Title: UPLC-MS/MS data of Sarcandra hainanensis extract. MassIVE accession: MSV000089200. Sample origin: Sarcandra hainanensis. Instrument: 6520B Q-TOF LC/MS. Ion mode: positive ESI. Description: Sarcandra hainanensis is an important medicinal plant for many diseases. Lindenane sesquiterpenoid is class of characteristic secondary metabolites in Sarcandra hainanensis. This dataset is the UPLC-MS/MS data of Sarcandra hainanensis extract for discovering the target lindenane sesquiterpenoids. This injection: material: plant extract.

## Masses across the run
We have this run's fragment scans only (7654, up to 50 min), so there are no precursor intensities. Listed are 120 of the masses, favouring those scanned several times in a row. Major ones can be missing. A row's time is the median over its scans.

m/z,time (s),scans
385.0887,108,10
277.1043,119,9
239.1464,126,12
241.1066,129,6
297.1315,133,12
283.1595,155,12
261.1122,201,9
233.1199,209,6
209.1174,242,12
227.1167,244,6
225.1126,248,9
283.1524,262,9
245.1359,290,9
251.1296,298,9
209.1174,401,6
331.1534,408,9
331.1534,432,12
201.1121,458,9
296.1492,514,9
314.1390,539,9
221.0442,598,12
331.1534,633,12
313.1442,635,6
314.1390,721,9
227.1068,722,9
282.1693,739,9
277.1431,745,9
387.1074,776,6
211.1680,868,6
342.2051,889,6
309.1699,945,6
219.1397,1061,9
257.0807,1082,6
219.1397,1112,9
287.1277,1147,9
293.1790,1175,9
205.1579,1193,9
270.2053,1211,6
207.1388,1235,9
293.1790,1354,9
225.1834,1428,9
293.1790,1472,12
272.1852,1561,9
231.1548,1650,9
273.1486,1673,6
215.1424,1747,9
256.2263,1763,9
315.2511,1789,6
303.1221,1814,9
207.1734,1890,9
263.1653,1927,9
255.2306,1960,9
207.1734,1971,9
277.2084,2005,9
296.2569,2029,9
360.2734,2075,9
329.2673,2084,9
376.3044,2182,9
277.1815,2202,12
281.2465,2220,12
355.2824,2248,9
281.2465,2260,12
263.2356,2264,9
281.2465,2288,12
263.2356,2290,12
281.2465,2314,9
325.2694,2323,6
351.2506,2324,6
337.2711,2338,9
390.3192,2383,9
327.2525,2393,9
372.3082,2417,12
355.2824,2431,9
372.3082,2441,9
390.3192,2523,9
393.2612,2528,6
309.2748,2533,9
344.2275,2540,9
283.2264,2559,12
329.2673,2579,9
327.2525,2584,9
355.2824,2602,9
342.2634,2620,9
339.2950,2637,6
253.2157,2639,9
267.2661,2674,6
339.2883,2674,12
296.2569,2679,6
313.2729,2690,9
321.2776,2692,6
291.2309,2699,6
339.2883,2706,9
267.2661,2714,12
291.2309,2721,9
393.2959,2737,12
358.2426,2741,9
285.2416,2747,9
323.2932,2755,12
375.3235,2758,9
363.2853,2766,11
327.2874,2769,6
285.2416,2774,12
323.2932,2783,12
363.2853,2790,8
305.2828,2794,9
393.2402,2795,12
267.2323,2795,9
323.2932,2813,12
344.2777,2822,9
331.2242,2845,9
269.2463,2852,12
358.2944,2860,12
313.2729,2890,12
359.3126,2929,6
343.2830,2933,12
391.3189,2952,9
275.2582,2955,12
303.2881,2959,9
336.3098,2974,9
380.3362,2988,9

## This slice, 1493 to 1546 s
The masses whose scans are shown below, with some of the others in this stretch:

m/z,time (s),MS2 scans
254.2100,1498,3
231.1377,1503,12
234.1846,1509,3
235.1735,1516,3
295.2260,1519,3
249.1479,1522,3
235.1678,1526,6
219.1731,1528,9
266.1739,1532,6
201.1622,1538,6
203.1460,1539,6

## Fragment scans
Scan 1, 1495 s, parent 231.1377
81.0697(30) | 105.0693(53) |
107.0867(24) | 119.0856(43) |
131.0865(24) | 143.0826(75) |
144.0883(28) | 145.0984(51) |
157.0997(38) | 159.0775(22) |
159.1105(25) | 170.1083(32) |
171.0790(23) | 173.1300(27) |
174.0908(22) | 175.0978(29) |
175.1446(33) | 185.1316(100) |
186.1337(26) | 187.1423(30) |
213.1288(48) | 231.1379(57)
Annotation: Composition C15H19O2+; not identified further.

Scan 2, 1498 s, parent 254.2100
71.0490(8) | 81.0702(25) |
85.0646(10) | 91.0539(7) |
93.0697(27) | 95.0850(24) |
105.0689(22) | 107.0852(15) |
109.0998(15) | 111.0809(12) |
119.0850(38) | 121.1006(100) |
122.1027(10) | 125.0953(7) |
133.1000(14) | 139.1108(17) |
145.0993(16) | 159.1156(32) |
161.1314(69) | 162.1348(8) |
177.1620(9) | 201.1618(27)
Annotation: Ion C15H28NO2+, likely [M+NH4]+ of C15H24O2; structure open. Confidence 0.95.

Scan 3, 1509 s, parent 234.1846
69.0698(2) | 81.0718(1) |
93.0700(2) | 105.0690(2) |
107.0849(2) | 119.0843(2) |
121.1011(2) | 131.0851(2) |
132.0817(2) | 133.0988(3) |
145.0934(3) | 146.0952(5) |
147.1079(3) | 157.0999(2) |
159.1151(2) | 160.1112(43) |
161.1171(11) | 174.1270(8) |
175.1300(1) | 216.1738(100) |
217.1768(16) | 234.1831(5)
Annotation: Ion C15H24NO+, likely [M+H]+ of C15H23NO; structure open. Confidence 0.95.
Candidates for C15H23NO [M+H]+, with the chance of each:
- 21% Cananodine, Cc1ccc2c(n1)CC(C(C)(C)O)CCC2C
- 8% Rotundine B, Cc1nccc2c1CC(CCC(C)O)C2(C)C
- 71% not listed

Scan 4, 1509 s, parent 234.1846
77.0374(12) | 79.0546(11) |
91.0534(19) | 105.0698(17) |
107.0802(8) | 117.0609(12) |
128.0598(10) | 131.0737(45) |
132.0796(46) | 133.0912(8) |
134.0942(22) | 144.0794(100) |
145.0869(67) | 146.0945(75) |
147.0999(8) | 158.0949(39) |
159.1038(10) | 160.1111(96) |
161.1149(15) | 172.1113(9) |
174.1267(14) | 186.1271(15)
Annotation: Ion C15H24NO+, likely [M+H]+ of C15H23NO; structure open. Confidence 0.83.
Candidates for C15H23NO [M+H]+, with the chance of each:
- 10% Cananodine, Cc1ccc2c(n1)CC(C(C)(C)O)CCC2C
- 6% Rotundine B, Cc1nccc2c1CC(CCC(C)O)C2(C)C
- 4% 2-(2,2,4,7-tetramethyl-3,4-dihydroquinolin-1-yl)ethanol, Cc1ccc2c(c1)N(CCO)C(C)(C)CC2C
- 80% not listed

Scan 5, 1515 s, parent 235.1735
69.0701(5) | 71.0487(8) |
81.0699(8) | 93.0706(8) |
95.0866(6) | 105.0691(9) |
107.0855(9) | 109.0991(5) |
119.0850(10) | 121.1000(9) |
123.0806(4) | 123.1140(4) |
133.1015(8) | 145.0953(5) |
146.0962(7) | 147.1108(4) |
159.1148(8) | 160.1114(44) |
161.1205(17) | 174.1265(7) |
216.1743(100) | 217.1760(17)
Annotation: Unknown.

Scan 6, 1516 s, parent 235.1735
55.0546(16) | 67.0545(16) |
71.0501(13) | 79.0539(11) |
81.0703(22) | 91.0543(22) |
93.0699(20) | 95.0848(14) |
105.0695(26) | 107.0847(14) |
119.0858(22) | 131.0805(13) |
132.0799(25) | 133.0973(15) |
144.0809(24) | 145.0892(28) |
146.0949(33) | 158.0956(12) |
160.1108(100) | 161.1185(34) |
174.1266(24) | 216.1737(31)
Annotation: Unknown.

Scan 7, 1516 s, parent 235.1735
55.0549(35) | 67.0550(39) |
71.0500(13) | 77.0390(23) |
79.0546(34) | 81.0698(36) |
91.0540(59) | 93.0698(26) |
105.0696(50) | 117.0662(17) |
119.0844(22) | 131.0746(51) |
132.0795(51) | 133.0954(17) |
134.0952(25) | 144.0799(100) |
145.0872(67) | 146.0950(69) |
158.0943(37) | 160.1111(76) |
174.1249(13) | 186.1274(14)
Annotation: No annotation.

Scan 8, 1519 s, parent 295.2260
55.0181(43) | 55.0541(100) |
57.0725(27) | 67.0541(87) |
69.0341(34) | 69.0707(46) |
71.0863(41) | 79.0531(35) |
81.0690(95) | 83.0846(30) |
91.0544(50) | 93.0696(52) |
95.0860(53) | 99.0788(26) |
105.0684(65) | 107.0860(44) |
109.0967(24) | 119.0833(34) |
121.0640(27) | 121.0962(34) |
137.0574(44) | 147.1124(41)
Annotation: Ion C18H31O3+, likely [M+H]+ of C18H30O3; structure open. Confidence 0.70.

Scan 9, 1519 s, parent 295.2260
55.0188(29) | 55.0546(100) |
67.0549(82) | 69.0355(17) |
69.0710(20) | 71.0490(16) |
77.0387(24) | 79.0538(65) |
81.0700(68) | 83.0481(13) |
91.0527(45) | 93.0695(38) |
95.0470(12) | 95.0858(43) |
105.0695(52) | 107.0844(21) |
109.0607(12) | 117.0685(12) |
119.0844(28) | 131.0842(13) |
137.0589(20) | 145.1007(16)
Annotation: Ion C18H31O3+, likely [M+H]+ of C18H30O3; structure open. Confidence 0.71.

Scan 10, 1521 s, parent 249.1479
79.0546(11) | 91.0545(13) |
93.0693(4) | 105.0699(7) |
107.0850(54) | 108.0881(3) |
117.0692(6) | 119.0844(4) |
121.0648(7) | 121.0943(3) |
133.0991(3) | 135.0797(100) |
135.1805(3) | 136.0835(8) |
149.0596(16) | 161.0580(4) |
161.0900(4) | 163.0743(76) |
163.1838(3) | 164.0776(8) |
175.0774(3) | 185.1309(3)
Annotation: Ion C15H21O3+, likely [M+H]+ of C15H20O3; structure open. Confidence 0.81.

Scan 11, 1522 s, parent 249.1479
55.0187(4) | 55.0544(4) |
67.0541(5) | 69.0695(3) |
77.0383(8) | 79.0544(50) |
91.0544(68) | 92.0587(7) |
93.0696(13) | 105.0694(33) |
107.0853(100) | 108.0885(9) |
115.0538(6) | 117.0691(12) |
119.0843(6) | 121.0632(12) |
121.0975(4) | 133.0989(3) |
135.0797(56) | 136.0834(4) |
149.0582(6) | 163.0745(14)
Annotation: Ion C15H21O3+, likely [M+H]+ of C15H20O3; structure open. Confidence 0.82.

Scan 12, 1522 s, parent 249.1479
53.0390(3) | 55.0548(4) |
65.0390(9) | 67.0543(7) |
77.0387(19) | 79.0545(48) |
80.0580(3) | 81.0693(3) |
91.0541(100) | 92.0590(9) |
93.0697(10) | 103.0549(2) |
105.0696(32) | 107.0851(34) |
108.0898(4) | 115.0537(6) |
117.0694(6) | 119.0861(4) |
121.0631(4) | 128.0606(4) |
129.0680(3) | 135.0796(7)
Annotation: Ion C15H21O3+, likely [M+H]+ of C15H20O3; structure open. Confidence 0.92.

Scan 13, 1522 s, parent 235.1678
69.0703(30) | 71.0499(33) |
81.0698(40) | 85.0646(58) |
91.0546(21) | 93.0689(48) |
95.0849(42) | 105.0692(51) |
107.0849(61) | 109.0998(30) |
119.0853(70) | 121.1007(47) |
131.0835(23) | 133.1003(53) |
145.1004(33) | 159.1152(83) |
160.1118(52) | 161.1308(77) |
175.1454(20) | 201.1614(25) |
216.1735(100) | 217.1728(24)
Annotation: Composition C15H23O2+; not identified further. Confidence 1.00.
Candidates for C15H22O2 [M+H]+, with the chance of each:
- 6% CC(C=O)=CCCC1(C)CC=C(C)CCC1=O
- 5% Curcumenone, CC(=O)CCC1C2CC(=C(C)C)C(=O)CC12C
- 89% not listed

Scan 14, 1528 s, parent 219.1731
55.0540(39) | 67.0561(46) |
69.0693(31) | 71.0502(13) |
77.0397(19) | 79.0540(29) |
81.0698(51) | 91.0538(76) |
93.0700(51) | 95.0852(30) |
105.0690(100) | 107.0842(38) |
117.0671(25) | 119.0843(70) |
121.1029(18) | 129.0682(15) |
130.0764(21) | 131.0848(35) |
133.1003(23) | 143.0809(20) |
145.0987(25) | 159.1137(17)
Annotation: Composition C15H23O+; not identified further. Confidence 1.00. Class: Prenol lipids.

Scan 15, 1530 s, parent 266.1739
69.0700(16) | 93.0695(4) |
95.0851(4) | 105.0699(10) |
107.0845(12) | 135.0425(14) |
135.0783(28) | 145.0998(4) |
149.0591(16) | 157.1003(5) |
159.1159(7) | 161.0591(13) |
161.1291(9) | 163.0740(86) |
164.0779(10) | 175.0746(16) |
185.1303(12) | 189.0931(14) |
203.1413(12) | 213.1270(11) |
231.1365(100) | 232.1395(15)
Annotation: Tentatively Atractylenolide III, C=C1CCCC2(C)CC3(O)OC(=O)C(C)=C3CC12 or a related isomer (C15H20O3, [M+NH4]+). Confidence 0.58.
Candidates for C15H20O3 [M+NH4]+, with the chance of each:
- 33% Atractylenolide III, C=C1CCCC2(C)CC3(O)OC(=O)C(C)=C3CC12
- 5% CC1=C2CC3C(C)(O)CCCC3(C)C=C2OC1=O
- 62% not listed

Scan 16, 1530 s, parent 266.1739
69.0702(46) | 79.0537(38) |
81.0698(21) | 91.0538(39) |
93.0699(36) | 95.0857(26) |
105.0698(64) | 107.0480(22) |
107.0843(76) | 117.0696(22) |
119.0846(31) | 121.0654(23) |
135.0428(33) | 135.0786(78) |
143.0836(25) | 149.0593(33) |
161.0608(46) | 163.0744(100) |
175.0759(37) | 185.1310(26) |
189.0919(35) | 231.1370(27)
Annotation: Tentatively Atractylenolide III, C=C1CCCC2(C)CC3(O)OC(=O)C(C)=C3CC12 or a related isomer (C15H20O3, [M+NH4]+). Confidence 0.59.
Candidates for C15H20O3 [M+NH4]+, with the chance of each:
- 33% Atractylenolide III, C=C1CCCC2(C)CC3(O)OC(=O)C(C)=C3CC12
- 5% CC1=C2CC3C(C)(O)CCCC3(C)C=C2OC1=O
- 62% not listed

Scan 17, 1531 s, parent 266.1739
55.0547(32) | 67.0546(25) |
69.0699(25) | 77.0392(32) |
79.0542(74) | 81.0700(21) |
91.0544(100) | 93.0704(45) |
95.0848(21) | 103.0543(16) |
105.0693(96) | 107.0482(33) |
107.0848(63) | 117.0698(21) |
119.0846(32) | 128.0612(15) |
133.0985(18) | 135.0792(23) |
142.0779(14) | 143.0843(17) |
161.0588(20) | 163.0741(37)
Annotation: Ion C15H24NO3+, likely [M+NH4]+ of C15H20O3; structure open. Confidence 0.97. Class: Prenol lipids.

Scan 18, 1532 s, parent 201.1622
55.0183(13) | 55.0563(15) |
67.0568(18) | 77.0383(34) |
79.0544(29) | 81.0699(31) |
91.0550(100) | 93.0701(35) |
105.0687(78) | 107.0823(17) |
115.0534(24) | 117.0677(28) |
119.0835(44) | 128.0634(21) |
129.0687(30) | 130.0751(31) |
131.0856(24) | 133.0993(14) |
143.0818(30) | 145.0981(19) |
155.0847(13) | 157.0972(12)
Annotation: Composition C15H21+; not identified further. Confidence 0.96.

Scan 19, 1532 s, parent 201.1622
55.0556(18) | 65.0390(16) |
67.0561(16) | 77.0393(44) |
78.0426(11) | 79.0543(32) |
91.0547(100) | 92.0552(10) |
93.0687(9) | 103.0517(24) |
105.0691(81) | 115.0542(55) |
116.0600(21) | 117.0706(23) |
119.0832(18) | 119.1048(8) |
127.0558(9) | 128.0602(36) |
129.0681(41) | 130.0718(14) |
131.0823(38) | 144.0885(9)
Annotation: Composition C15H21+; not identified further. Confidence 0.96.

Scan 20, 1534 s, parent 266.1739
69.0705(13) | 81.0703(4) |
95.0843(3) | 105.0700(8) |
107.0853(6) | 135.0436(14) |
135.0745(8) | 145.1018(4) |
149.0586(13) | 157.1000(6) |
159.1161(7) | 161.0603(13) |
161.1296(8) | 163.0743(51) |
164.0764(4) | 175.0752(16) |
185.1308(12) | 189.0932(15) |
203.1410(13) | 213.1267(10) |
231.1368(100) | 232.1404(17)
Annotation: Tentatively Atractylenolide III, C=C1CCCC2(C)CC3(O)OC(=O)C(C)=C3CC12 or a related isomer (C15H20O3, [M+NH4]+). Confidence 0.58.
Candidates for C15H20O3 [M+NH4]+, with the chance of each:
- 33% Atractylenolide III, C=C1CCCC2(C)CC3(O)OC(=O)C(C)=C3CC12
- 5% CC1=C2CC3C(C)(O)CCCC3(C)C=C2OC1=O
- 62% not listed

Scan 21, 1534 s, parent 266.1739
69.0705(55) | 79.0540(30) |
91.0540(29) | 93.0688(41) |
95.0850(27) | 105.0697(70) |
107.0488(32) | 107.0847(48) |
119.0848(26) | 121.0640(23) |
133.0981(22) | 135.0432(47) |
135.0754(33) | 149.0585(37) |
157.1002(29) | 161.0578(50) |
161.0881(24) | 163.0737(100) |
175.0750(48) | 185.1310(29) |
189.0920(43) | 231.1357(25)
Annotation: Tentatively Atractylenolide III, C=C1CCCC2(C)CC3(O)OC(=O)C(C)=C3CC12 or a related isomer (C15H20O3, [M+NH4]+). Confidence 0.59.
Candidates for C15H20O3 [M+NH4]+, with the chance of each:
- 33% Atractylenolide III, C=C1CCCC2(C)CC3(O)OC(=O)C(C)=C3CC12
- 5% CC1=C2CC3C(C)(O)CCCC3(C)C=C2OC1=O
- 62% not listed

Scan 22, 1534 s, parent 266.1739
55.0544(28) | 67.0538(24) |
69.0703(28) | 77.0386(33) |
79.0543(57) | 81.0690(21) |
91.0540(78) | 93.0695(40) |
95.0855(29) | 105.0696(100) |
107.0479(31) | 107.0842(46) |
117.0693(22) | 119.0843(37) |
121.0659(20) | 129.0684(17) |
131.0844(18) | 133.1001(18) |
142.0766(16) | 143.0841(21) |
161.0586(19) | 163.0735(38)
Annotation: Ion C15H24NO3+, likely [M+NH4]+ of C15H20O3; structure open. Confidence 0.97. Class: Prenol lipids.

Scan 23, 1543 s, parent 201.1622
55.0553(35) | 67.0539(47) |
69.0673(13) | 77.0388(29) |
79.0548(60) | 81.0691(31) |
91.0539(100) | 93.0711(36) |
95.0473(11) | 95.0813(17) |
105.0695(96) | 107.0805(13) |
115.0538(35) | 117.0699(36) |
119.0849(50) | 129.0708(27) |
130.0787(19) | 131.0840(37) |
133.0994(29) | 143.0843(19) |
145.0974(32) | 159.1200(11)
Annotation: Composition C15H21+; not identified further. Confidence 0.96.

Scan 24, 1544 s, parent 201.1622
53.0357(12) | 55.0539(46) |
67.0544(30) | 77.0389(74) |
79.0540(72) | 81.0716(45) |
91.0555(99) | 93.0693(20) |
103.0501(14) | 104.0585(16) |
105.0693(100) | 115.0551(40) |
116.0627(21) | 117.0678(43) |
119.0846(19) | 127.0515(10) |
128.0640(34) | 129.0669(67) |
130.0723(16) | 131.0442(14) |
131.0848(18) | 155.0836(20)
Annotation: Composition C15H21+; not identified further. Confidence 0.96.

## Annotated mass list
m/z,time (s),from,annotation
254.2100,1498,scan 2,probably C15H24O2 [M+NH4]+
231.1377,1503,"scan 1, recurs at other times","probably C15H19O2+ (perhaps background, or a peak's tail)"
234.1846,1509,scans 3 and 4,probably C15H23NO [M+H]+
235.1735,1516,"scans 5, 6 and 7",not assigned
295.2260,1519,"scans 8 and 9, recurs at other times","probably C18H30O3 [M+H]+ (perhaps background, or a peak's tail)"
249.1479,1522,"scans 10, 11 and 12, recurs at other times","probably C15H20O3 [M+H]+ (perhaps background, or a peak's tail)"
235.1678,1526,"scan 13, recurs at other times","C15H23O2+ (perhaps background, or a peak's tail)"
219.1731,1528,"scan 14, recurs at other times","C15H23O+ (perhaps background, or a peak's tail)"
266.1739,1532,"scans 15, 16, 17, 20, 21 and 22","tentatively Atractylenolide III or an isomer, C15H20O3 [M+NH4]+"
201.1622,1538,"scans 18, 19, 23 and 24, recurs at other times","C15H21+ (perhaps background, or a peak's tail)"
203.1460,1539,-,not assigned